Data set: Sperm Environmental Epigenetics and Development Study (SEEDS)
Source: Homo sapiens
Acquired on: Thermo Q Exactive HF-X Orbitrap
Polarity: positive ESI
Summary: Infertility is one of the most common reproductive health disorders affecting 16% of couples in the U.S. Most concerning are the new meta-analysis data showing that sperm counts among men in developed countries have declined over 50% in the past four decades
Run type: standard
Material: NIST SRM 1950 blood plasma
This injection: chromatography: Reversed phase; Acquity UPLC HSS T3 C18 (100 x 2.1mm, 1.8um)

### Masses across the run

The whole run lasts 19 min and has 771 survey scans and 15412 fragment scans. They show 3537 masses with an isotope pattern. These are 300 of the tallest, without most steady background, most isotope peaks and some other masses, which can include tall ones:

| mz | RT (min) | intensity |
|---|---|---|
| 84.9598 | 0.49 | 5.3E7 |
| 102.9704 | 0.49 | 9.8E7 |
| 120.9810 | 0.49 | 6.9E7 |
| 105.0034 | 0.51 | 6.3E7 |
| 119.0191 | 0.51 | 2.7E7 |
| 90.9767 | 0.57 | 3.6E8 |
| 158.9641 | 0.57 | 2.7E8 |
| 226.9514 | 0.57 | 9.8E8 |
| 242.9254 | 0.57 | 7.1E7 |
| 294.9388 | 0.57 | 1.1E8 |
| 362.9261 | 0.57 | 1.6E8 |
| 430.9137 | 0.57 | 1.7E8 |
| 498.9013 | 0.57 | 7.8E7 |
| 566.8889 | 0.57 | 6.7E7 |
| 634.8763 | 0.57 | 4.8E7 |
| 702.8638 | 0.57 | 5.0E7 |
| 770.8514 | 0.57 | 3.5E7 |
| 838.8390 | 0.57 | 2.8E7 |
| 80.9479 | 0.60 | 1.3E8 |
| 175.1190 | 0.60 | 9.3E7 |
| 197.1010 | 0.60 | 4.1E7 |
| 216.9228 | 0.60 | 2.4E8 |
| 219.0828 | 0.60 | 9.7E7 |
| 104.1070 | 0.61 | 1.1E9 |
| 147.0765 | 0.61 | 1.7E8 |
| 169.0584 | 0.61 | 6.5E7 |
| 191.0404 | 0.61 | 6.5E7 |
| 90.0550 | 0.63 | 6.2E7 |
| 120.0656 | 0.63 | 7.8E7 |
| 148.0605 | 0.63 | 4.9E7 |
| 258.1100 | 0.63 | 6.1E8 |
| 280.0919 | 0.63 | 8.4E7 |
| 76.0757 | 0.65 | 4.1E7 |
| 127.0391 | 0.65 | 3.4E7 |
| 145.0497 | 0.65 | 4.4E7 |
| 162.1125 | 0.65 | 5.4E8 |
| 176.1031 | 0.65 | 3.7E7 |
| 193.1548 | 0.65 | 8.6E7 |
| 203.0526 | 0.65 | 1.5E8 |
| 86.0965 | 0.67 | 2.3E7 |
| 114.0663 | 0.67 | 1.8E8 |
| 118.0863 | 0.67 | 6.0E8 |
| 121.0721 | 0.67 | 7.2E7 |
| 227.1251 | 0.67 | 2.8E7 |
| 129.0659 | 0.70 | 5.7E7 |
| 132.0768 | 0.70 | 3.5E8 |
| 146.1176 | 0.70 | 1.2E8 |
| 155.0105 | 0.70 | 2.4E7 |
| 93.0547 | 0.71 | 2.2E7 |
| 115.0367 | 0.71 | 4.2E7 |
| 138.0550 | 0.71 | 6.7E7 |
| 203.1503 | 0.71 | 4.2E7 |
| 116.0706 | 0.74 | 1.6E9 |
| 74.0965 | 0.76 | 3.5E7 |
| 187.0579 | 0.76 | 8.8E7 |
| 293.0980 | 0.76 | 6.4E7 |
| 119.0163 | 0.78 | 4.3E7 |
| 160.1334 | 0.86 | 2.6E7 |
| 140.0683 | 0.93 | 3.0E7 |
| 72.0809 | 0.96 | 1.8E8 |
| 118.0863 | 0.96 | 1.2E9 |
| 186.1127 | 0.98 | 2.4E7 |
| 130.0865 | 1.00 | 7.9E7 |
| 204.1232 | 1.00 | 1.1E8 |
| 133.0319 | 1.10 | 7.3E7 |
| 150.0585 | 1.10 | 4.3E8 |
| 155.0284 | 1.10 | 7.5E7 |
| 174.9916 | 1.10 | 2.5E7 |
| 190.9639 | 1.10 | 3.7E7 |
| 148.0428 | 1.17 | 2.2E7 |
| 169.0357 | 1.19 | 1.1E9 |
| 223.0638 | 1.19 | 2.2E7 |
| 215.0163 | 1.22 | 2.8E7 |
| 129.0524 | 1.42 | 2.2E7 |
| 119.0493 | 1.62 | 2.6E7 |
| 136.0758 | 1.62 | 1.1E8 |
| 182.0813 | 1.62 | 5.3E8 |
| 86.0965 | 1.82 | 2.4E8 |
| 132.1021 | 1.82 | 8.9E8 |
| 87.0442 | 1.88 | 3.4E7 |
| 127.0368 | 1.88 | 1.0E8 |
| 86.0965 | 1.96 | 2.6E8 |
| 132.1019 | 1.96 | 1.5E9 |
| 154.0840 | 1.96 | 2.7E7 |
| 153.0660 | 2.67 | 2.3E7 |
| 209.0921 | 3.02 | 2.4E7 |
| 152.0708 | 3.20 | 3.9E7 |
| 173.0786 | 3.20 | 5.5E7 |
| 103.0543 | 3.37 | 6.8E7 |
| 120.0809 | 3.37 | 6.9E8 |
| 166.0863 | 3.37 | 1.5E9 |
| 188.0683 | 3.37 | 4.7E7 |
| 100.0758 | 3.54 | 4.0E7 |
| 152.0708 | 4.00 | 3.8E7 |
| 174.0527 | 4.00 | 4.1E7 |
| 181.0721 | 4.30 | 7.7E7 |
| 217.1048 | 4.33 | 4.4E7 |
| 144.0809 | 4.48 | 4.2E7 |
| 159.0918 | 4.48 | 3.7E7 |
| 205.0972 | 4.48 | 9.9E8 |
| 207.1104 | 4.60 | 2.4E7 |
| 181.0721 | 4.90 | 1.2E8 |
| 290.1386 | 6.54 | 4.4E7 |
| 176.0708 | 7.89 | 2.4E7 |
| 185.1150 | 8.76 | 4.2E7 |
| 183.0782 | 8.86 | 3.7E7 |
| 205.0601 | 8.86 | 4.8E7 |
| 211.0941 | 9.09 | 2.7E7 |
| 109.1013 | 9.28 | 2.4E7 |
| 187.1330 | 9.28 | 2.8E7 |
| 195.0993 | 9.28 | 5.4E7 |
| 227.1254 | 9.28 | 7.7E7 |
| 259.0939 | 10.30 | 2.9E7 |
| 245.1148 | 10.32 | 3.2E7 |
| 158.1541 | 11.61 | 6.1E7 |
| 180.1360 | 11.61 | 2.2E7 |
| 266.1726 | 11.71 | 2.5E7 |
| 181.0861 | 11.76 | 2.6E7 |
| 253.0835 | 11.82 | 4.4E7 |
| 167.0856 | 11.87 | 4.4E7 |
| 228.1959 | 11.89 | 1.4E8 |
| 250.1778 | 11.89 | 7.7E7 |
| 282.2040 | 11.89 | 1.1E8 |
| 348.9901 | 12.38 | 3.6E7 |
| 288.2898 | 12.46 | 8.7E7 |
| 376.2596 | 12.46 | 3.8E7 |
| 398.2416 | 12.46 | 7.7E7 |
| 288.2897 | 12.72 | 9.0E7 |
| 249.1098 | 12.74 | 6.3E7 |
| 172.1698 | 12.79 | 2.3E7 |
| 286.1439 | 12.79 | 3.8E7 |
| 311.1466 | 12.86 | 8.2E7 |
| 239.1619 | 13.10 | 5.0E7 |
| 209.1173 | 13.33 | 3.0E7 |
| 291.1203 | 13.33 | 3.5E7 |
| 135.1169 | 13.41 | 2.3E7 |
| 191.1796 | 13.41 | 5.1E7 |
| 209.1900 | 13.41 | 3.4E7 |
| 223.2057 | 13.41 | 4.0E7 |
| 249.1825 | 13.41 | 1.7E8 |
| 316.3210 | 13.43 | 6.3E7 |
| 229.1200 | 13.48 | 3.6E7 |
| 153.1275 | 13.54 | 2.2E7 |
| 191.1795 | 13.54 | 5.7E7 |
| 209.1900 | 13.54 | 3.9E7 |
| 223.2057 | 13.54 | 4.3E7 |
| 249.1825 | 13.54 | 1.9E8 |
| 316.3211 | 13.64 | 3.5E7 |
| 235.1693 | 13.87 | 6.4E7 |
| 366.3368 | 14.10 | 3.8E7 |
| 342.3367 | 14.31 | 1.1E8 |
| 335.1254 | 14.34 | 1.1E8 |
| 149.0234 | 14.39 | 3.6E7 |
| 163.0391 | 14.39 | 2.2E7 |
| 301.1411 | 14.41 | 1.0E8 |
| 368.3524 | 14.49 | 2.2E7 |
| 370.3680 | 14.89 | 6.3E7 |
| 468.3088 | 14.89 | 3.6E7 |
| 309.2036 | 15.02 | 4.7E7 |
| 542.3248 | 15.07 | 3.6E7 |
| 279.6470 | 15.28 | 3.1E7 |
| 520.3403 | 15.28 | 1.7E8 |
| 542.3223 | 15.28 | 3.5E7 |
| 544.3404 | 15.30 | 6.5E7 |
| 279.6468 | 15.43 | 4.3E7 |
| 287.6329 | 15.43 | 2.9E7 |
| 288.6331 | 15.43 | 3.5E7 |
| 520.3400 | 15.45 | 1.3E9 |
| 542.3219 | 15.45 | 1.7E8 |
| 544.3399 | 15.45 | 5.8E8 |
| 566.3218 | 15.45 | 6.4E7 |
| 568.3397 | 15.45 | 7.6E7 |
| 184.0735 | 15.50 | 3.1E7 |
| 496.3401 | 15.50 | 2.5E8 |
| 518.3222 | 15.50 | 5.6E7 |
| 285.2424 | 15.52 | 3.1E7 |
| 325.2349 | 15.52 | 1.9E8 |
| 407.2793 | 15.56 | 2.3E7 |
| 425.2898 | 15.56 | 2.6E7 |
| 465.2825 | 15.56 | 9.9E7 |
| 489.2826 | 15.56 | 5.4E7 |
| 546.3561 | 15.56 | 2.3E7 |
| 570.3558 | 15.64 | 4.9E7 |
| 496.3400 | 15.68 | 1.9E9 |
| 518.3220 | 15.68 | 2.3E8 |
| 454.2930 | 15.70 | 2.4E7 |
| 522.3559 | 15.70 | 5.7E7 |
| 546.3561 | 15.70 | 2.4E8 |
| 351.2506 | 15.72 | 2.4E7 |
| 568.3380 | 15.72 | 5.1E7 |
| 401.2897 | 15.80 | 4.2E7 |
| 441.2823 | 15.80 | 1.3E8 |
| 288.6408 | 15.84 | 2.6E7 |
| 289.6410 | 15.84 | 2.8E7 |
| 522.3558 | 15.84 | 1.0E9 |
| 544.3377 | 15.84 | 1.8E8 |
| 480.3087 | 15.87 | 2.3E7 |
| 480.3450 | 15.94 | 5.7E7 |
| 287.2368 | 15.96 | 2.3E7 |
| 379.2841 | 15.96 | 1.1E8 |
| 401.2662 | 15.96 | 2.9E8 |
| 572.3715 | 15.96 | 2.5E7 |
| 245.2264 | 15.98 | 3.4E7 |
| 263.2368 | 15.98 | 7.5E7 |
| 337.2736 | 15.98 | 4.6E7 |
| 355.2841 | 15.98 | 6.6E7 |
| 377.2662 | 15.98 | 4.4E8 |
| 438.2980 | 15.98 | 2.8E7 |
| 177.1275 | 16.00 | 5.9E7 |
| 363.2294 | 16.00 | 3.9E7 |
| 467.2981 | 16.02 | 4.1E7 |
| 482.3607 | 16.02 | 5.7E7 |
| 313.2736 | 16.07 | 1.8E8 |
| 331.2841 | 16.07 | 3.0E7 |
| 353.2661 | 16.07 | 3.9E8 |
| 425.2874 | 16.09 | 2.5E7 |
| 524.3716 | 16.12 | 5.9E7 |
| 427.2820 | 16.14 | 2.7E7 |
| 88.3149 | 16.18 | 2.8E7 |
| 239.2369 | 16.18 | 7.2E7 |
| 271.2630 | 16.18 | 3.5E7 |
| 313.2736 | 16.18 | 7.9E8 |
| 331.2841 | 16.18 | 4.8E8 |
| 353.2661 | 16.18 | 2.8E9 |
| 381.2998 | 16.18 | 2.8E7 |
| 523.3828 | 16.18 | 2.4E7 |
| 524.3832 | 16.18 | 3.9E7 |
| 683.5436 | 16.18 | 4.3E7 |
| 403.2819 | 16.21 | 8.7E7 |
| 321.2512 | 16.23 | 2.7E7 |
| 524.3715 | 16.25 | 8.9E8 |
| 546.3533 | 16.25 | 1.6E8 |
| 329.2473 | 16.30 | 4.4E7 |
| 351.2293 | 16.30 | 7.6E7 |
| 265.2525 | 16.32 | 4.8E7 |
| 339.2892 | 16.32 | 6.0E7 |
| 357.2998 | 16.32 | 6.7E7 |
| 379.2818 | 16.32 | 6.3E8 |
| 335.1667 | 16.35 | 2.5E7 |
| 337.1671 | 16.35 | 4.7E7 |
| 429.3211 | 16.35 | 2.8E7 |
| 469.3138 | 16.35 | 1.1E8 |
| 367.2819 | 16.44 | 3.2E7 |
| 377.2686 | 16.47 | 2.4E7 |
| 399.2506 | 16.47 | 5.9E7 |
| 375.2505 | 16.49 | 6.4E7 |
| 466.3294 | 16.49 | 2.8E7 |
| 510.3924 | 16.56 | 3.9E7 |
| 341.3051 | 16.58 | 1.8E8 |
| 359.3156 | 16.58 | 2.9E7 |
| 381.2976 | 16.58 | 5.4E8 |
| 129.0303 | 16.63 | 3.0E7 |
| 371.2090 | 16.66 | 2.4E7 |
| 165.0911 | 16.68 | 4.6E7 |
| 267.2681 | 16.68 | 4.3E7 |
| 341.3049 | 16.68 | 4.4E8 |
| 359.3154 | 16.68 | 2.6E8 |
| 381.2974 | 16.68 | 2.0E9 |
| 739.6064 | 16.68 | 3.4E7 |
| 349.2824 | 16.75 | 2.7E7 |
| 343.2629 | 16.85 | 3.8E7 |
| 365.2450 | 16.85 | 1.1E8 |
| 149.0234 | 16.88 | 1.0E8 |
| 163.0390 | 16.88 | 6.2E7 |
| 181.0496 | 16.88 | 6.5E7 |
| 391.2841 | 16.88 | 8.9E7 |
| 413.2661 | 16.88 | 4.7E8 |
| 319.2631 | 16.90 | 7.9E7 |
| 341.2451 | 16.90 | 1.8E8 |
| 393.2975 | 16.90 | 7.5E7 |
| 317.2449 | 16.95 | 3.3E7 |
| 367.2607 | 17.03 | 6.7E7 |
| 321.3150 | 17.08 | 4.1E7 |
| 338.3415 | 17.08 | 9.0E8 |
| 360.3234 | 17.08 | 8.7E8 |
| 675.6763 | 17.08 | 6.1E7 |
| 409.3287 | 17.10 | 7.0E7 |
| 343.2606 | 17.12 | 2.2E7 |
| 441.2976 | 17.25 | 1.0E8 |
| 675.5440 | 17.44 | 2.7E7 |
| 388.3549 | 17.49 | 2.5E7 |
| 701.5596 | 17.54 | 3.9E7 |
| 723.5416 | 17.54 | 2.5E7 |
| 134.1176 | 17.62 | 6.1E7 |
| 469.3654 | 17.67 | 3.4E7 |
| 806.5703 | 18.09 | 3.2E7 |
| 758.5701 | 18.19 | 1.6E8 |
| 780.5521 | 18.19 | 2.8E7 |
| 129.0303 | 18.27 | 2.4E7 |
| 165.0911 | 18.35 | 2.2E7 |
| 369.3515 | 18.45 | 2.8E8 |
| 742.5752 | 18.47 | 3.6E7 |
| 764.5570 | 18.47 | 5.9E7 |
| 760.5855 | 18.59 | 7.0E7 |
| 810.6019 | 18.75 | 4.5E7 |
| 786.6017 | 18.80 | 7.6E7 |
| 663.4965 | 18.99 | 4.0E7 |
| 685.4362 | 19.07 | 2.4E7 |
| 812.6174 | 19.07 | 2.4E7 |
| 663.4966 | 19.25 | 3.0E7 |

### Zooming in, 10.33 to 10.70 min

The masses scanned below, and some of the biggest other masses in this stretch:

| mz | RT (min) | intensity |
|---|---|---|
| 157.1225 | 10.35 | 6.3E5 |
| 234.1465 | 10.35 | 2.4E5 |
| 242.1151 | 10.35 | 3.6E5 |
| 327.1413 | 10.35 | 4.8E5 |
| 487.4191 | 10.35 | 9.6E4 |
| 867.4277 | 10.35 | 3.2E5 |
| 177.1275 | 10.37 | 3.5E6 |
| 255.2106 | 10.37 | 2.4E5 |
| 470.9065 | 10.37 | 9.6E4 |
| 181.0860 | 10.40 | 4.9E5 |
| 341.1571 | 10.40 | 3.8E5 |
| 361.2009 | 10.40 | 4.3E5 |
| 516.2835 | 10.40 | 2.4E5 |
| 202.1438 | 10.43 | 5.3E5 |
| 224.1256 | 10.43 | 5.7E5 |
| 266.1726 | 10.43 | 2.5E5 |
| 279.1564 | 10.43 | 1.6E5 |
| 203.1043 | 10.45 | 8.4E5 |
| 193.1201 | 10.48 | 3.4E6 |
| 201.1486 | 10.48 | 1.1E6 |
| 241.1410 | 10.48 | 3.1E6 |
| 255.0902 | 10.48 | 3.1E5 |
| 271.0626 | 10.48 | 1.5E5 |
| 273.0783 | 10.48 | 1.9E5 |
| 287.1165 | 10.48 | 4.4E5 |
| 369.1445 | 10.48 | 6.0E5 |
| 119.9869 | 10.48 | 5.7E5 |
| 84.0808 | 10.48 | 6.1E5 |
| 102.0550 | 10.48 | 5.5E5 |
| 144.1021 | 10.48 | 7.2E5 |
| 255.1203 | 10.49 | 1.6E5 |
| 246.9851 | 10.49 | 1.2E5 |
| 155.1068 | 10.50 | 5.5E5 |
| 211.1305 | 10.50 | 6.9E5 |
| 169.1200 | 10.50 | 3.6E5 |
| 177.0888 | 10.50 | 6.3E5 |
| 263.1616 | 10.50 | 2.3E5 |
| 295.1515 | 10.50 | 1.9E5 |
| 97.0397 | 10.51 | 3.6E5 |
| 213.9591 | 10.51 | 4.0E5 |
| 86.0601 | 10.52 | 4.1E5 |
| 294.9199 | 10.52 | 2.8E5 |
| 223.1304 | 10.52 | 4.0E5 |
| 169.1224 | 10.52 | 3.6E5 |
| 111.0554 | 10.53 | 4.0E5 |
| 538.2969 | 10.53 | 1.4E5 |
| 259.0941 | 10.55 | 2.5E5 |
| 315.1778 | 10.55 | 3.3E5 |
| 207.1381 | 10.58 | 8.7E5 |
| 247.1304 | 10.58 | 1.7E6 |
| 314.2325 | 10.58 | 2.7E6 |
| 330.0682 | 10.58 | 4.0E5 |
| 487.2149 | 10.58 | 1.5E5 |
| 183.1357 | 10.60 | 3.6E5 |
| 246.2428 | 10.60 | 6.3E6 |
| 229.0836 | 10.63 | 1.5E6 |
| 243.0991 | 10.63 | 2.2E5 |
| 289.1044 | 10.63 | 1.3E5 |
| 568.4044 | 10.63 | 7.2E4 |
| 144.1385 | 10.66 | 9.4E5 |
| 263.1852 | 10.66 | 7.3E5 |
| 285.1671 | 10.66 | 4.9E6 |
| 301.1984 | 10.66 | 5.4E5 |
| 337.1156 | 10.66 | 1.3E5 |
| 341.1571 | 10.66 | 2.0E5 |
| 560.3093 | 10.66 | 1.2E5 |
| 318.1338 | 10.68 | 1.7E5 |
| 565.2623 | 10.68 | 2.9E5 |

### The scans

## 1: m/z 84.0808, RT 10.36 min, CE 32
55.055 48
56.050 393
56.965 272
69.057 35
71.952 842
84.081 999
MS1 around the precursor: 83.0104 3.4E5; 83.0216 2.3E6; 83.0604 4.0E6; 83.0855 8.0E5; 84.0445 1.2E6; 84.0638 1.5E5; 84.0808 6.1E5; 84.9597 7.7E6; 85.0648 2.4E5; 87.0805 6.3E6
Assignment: Ion formula C5H10N+; adduct and structure open. The spectrum may be mixed.

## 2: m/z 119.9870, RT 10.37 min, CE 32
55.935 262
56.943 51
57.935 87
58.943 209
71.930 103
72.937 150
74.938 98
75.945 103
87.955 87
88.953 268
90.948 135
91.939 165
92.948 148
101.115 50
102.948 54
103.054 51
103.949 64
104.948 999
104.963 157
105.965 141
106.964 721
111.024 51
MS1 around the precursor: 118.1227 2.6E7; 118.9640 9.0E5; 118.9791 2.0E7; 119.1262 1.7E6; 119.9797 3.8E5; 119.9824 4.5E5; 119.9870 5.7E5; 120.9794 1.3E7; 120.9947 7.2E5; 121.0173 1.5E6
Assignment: Reads as inorganic or metal-containing ion. The spectrum may be mixed.

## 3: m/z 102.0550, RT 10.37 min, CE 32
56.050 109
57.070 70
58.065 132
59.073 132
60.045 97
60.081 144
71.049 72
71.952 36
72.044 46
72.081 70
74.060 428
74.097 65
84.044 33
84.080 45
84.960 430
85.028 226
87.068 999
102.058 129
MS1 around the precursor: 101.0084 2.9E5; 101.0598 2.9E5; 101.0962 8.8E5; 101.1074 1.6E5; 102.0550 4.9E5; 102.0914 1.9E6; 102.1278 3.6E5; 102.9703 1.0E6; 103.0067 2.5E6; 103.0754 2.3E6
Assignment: Likely formula C4H7NO2 ([M+H]+, ion C4H8NO2+). The spectrum may be mixed.

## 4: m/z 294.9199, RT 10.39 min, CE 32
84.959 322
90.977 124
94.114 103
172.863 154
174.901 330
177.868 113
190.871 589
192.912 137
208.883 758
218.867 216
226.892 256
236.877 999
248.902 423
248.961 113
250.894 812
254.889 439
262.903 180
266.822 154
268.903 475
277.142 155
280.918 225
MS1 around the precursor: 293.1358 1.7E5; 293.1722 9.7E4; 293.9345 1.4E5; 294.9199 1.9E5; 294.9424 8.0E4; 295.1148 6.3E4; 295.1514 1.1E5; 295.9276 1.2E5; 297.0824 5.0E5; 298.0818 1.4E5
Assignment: Reads as inorganic or metal-containing ion. The spectrum may be mixed.

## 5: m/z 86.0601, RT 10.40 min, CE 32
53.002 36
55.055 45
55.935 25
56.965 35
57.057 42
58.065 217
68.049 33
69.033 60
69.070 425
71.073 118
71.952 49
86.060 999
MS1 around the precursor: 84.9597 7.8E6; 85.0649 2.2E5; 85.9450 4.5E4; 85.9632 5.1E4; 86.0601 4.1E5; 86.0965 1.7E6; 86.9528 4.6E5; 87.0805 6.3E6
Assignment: Likely formula C4H7NO ([M+H]+, ion C4H8NO+). The spectrum may be mixed.

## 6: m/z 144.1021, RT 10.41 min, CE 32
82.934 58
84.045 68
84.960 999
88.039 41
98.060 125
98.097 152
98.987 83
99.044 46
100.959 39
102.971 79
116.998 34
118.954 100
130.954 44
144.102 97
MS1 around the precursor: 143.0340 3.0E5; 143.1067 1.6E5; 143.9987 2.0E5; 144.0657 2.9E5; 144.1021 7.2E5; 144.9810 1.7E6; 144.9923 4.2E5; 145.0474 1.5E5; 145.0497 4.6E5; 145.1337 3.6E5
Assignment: Ion formula C7H14NO2+; adduct and structure open. Some main peaks are unassigned, so the spectrum may be mixed.

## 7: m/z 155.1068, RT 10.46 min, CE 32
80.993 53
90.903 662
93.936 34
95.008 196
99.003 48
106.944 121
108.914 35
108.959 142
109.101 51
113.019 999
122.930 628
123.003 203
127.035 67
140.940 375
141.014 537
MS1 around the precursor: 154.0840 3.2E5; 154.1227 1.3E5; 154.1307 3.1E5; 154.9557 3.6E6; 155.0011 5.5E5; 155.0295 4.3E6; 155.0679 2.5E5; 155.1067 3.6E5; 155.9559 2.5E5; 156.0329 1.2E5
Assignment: Ion formula C9H15O2+; adduct and structure open. Possibly formed in the source. Some main peaks are unassigned, so the spectrum may be mixed. The spectrum may be mixed.

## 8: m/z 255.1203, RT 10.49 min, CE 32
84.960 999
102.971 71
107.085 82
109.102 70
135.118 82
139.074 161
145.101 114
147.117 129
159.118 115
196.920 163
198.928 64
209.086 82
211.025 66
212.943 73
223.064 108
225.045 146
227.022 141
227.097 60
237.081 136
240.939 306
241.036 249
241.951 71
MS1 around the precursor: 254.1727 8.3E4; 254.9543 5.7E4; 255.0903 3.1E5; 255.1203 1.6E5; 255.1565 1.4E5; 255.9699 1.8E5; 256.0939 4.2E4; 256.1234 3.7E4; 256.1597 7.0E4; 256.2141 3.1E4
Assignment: Ion formula probably C11H20NaO5+. Another ion of the same compound would help confirm this. Some main peaks are unassigned, so the spectrum may be mixed. The spectrum may be mixed.

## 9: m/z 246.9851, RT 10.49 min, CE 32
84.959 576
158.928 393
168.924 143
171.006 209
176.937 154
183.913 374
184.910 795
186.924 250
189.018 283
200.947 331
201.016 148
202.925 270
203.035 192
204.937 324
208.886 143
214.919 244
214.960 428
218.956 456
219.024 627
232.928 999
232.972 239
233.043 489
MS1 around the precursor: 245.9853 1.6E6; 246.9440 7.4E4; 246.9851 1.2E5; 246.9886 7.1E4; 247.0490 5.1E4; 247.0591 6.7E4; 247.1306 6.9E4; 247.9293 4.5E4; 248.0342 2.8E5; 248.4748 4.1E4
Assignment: Reads as inorganic or metal-containing ion. The spectrum may be mixed.

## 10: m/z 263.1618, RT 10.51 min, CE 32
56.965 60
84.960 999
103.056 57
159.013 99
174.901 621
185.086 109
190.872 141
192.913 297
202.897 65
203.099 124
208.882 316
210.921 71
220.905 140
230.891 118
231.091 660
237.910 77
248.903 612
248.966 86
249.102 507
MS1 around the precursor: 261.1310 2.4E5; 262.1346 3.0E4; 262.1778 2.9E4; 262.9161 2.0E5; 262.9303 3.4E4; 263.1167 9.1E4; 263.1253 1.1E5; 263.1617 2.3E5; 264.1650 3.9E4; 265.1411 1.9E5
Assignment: Reads as inorganic or metal-containing ion. A better scan would help confirm this. The spectrum may be mixed.

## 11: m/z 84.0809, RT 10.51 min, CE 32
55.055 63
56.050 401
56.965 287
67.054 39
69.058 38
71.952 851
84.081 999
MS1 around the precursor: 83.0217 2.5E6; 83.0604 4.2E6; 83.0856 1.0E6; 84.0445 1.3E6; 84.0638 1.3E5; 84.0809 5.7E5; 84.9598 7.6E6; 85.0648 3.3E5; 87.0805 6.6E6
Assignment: Ion formula C5H10N+; adduct and structure open. The spectrum may be mixed.

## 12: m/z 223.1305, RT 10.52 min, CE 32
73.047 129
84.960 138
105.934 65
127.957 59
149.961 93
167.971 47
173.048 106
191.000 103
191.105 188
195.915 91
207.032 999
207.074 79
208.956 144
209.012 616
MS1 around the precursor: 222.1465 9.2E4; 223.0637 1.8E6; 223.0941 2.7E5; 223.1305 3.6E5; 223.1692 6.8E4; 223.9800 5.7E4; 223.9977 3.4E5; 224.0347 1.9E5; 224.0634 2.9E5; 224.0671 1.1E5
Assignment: Reads as siloxane background ion. The spectrum may be mixed.

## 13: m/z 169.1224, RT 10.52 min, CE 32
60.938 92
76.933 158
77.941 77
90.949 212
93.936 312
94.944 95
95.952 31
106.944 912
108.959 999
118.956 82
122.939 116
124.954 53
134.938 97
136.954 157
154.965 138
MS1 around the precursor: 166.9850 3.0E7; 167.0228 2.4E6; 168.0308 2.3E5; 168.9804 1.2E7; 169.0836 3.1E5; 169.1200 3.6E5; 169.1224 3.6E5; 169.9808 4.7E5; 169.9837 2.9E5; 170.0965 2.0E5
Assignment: Likely formula C10H16O2 ([M+H]+, ion C10H17O2+). Some main peaks are unassigned, so the spectrum may be mixed. The spectrum may be mixed.

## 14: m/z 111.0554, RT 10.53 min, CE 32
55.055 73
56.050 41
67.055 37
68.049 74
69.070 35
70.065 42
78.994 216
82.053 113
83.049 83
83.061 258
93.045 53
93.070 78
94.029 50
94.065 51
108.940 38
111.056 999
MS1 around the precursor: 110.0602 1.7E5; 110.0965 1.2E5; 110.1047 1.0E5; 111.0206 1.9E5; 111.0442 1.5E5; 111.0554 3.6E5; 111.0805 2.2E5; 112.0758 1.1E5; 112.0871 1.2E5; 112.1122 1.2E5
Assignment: Likely formula C5H6N2O ([M+H]+, ion C5H7N2O+). The spectrum may be mixed.
Candidates for C5H6N2O [M+H]+, with the chance of each:
Imidazole-4-acetaldehyde, O=CCc1c[nH]cn1 0.44
not listed 0.56
Fragment ions:
m/z 111.056 C5H7N2O+ precursor
m/z 94.029 C5H4NO+ loss of NH3
m/z 93.045 C5H5N2+ loss of H2O
m/z 83.061 C4H7N2+ loss of CO
m/z 68.049 C4H6N+ loss of HNCO
m/z 56.050 C3H6N+ loss of C2HNO
m/z 55.055 C4H7+ loss of CN2O

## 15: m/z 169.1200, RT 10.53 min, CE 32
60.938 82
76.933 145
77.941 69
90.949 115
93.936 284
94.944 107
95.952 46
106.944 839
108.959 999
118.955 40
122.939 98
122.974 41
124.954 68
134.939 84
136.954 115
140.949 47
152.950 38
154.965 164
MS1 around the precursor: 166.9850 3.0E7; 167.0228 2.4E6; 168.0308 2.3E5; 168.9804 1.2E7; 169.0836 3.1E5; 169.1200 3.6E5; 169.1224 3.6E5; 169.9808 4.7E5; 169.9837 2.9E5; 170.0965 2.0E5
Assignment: Reads as inorganic or metal-containing ion. The spectrum may be mixed.

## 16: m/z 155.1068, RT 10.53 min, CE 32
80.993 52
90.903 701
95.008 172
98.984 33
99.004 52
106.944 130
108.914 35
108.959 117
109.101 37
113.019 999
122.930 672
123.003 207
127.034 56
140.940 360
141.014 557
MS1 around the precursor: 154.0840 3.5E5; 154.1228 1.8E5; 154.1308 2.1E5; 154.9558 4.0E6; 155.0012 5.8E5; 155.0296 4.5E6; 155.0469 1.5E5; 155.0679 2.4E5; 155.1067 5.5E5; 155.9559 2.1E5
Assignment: Ion formula probably C9H15O2+. Possibly formed in the source. Some main peaks are unassigned, so the spectrum may be mixed. The spectrum may be mixed.

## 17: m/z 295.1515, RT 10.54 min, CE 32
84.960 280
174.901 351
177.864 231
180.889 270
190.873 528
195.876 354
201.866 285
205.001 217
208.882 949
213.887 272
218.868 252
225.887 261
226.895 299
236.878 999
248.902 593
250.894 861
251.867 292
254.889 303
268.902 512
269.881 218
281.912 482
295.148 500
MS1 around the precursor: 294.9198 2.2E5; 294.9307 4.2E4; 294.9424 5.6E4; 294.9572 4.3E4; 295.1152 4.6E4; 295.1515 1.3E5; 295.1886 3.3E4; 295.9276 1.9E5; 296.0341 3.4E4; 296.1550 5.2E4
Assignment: Reads as inorganic or metal-containing ion. The spectrum may be mixed.

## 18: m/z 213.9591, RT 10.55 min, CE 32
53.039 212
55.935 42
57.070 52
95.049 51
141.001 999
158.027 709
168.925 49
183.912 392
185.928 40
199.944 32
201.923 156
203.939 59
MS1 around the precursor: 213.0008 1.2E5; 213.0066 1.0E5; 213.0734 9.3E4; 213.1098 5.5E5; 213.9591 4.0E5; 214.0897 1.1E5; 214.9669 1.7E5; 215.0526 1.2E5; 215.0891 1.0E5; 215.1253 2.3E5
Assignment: Likely iron adduct ion: FeC6H7N2OCl+.

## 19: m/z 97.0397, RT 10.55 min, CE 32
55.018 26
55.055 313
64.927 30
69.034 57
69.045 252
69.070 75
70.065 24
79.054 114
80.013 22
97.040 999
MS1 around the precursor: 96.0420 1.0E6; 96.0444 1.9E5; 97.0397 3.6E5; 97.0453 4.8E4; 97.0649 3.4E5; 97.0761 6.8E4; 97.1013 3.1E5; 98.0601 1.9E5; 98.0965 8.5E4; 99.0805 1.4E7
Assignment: Ion formula C4H5N2O+; adduct and structure open. A better scan would help confirm this. The spectrum may be mixed.

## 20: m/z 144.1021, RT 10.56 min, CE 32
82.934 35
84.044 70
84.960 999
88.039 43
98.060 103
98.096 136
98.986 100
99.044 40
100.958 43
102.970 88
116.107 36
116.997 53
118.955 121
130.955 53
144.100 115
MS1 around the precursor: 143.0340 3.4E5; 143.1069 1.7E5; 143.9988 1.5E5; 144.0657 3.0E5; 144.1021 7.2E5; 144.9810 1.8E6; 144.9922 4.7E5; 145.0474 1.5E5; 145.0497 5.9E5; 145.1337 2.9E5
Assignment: Ion formula C7H14NO2+; adduct and structure open. Some main peaks are unassigned, so the spectrum may be mixed.

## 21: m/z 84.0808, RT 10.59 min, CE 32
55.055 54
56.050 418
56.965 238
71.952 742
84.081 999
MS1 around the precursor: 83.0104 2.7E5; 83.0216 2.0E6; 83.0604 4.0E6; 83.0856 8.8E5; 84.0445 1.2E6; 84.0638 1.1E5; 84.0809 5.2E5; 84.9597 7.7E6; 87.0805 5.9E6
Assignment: Ion formula C5H10N+; adduct and structure open. The spectrum may be mixed.

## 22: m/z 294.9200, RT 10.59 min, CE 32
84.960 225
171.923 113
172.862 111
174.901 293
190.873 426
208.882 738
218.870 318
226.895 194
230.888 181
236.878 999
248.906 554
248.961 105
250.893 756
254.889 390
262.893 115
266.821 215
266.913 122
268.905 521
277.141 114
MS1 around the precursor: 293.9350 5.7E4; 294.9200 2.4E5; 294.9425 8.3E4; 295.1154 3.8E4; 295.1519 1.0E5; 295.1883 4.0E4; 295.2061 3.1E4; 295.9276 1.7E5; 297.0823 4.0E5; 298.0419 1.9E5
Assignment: Reads as inorganic or metal-containing ion. The spectrum may be mixed.

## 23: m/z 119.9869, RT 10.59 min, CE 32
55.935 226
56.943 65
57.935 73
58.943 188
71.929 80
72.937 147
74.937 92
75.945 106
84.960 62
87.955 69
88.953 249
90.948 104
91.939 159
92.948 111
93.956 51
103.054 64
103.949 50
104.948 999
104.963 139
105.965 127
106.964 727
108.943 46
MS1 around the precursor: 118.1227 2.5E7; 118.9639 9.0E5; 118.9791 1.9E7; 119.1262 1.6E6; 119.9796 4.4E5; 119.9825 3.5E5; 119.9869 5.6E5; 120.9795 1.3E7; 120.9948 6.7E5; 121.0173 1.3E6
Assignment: Reads as inorganic or metal-containing ion. The spectrum may be mixed.

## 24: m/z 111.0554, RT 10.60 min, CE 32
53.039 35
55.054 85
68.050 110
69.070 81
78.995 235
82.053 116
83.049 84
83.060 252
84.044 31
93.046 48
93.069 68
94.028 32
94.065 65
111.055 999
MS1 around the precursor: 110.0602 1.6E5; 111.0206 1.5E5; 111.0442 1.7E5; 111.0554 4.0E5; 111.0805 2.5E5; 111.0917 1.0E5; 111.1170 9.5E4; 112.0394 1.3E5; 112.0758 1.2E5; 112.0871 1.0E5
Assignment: Likely formula C5H6N2O ([M+H]+, ion C5H7N2O+). The spectrum may be mixed.
Candidates for C5H6N2O [M+H]+, with the chance of each:
Imidazole-4-acetaldehyde, O=CCc1c[nH]cn1 0.44
not listed 0.56
Fragment ions:
m/z 111.055 C5H7N2O+ precursor
m/z 94.028 C5H4NO+ loss of NH3
m/z 84.044 C4H6NO+ loss of HCN
m/z 83.060 C4H7N2+ loss of CO
m/z 68.050 C4H6N+ loss of HNCO
m/z 55.054 C4H7+ loss of CN2O
m/z 53.039 C4H5+ loss of CH2N2O

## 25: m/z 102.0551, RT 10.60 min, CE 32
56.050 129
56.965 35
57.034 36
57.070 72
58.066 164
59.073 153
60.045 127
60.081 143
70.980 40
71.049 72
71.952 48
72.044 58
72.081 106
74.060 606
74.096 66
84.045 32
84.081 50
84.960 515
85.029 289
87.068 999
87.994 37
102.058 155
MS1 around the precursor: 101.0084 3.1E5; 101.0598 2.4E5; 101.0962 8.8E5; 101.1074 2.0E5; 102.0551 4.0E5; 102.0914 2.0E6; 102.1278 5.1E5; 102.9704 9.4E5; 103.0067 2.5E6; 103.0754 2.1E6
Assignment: Likely formula C4H7NO2 ([M+H]+, ion C4H8NO2+). The spectrum may be mixed.

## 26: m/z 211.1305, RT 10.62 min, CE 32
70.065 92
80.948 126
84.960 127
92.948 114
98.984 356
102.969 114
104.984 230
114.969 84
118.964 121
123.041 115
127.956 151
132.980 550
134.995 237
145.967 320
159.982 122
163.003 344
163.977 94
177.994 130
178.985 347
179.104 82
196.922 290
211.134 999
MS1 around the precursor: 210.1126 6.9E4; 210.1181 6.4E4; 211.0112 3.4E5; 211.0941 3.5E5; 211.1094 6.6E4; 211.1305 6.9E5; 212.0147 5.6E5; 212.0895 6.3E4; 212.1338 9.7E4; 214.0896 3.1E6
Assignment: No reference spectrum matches. No confident formula. The spectrum may be mixed.

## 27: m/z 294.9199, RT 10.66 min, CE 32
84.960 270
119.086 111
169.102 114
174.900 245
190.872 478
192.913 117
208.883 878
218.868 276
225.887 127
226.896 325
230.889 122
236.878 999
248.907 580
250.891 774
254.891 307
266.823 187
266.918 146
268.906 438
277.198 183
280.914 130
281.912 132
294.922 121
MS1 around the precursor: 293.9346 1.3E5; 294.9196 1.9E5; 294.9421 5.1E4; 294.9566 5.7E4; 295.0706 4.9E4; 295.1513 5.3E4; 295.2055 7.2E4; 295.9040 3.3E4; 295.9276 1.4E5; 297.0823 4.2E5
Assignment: Reads as inorganic or metal-containing ion. The spectrum may be mixed.

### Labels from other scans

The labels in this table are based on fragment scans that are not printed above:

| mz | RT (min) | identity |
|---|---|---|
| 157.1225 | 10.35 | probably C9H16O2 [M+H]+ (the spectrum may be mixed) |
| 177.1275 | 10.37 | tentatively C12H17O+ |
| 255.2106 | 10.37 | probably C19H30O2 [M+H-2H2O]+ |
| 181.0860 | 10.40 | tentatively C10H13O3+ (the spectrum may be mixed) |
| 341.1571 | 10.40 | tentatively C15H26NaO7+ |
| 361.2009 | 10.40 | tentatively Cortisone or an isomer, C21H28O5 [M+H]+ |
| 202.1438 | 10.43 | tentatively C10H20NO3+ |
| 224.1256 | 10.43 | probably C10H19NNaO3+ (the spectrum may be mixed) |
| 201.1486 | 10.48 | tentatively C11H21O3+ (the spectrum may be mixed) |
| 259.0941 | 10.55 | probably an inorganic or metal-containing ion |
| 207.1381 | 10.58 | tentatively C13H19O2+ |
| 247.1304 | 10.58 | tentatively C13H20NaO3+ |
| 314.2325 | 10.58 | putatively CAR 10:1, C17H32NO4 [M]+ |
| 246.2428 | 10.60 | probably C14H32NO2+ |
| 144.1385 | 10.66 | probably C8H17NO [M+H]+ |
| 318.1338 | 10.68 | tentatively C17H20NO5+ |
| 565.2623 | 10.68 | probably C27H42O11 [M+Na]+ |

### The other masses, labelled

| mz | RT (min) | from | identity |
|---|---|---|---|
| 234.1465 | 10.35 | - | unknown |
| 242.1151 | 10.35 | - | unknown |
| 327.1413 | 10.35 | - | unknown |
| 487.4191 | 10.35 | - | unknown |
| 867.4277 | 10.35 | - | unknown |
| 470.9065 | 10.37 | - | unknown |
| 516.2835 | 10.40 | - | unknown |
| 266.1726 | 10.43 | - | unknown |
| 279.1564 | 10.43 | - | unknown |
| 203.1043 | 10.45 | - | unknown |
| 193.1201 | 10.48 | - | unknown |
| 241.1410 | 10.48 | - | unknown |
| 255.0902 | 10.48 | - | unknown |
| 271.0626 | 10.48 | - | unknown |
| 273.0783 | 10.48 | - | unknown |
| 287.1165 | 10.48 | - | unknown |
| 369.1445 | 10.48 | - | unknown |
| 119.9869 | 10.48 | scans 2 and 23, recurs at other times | probably an inorganic or metal-containing ion (perhaps background, or a peak's tail) |
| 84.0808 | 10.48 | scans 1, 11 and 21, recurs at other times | probably C5H10N+ (the spectrum may be mixed) (perhaps background, or a peak's tail) |
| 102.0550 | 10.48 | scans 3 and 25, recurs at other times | probably C4H7NO2 [M+H]+ (the spectrum may be mixed) (perhaps background, or a peak's tail) |
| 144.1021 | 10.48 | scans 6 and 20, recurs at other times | probably C7H14NO2+ (the spectrum may be mixed) (perhaps background, or a peak's tail) |
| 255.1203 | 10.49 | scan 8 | tentatively C11H20NaO5+ (the spectrum may be mixed) |
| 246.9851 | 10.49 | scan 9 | probably an inorganic or metal-containing ion |
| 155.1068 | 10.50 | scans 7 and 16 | probably C9H15O2+ (the spectrum may be mixed) |
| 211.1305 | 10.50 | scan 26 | unknown |
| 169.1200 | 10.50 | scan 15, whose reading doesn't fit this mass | unknown |
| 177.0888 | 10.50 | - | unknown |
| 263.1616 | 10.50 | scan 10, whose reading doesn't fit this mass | unknown |
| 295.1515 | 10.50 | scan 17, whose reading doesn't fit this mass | unknown |
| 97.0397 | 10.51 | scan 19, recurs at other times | probably C4H5N2O+ (the spectrum may be mixed) (perhaps background, or a peak's tail) |
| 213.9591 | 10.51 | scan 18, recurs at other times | probably an iron adduct ion (perhaps background, or a peak's tail) |
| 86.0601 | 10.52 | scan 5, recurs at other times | probably C4H7NO [M+H]+ (the spectrum may be mixed) (perhaps background, or a peak's tail) |
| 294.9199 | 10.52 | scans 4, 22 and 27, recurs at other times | probably an inorganic or metal-containing ion (perhaps background, or a peak's tail) |
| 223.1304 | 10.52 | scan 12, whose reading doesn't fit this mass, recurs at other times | unknown (perhaps background, or a peak's tail) |
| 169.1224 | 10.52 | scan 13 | probably C10H16O2 [M+H]+ (the spectrum may be mixed) |
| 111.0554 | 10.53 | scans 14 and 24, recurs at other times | probably C5H6N2O [M+H]+ (the spectrum may be mixed) (perhaps background, or a peak's tail) |
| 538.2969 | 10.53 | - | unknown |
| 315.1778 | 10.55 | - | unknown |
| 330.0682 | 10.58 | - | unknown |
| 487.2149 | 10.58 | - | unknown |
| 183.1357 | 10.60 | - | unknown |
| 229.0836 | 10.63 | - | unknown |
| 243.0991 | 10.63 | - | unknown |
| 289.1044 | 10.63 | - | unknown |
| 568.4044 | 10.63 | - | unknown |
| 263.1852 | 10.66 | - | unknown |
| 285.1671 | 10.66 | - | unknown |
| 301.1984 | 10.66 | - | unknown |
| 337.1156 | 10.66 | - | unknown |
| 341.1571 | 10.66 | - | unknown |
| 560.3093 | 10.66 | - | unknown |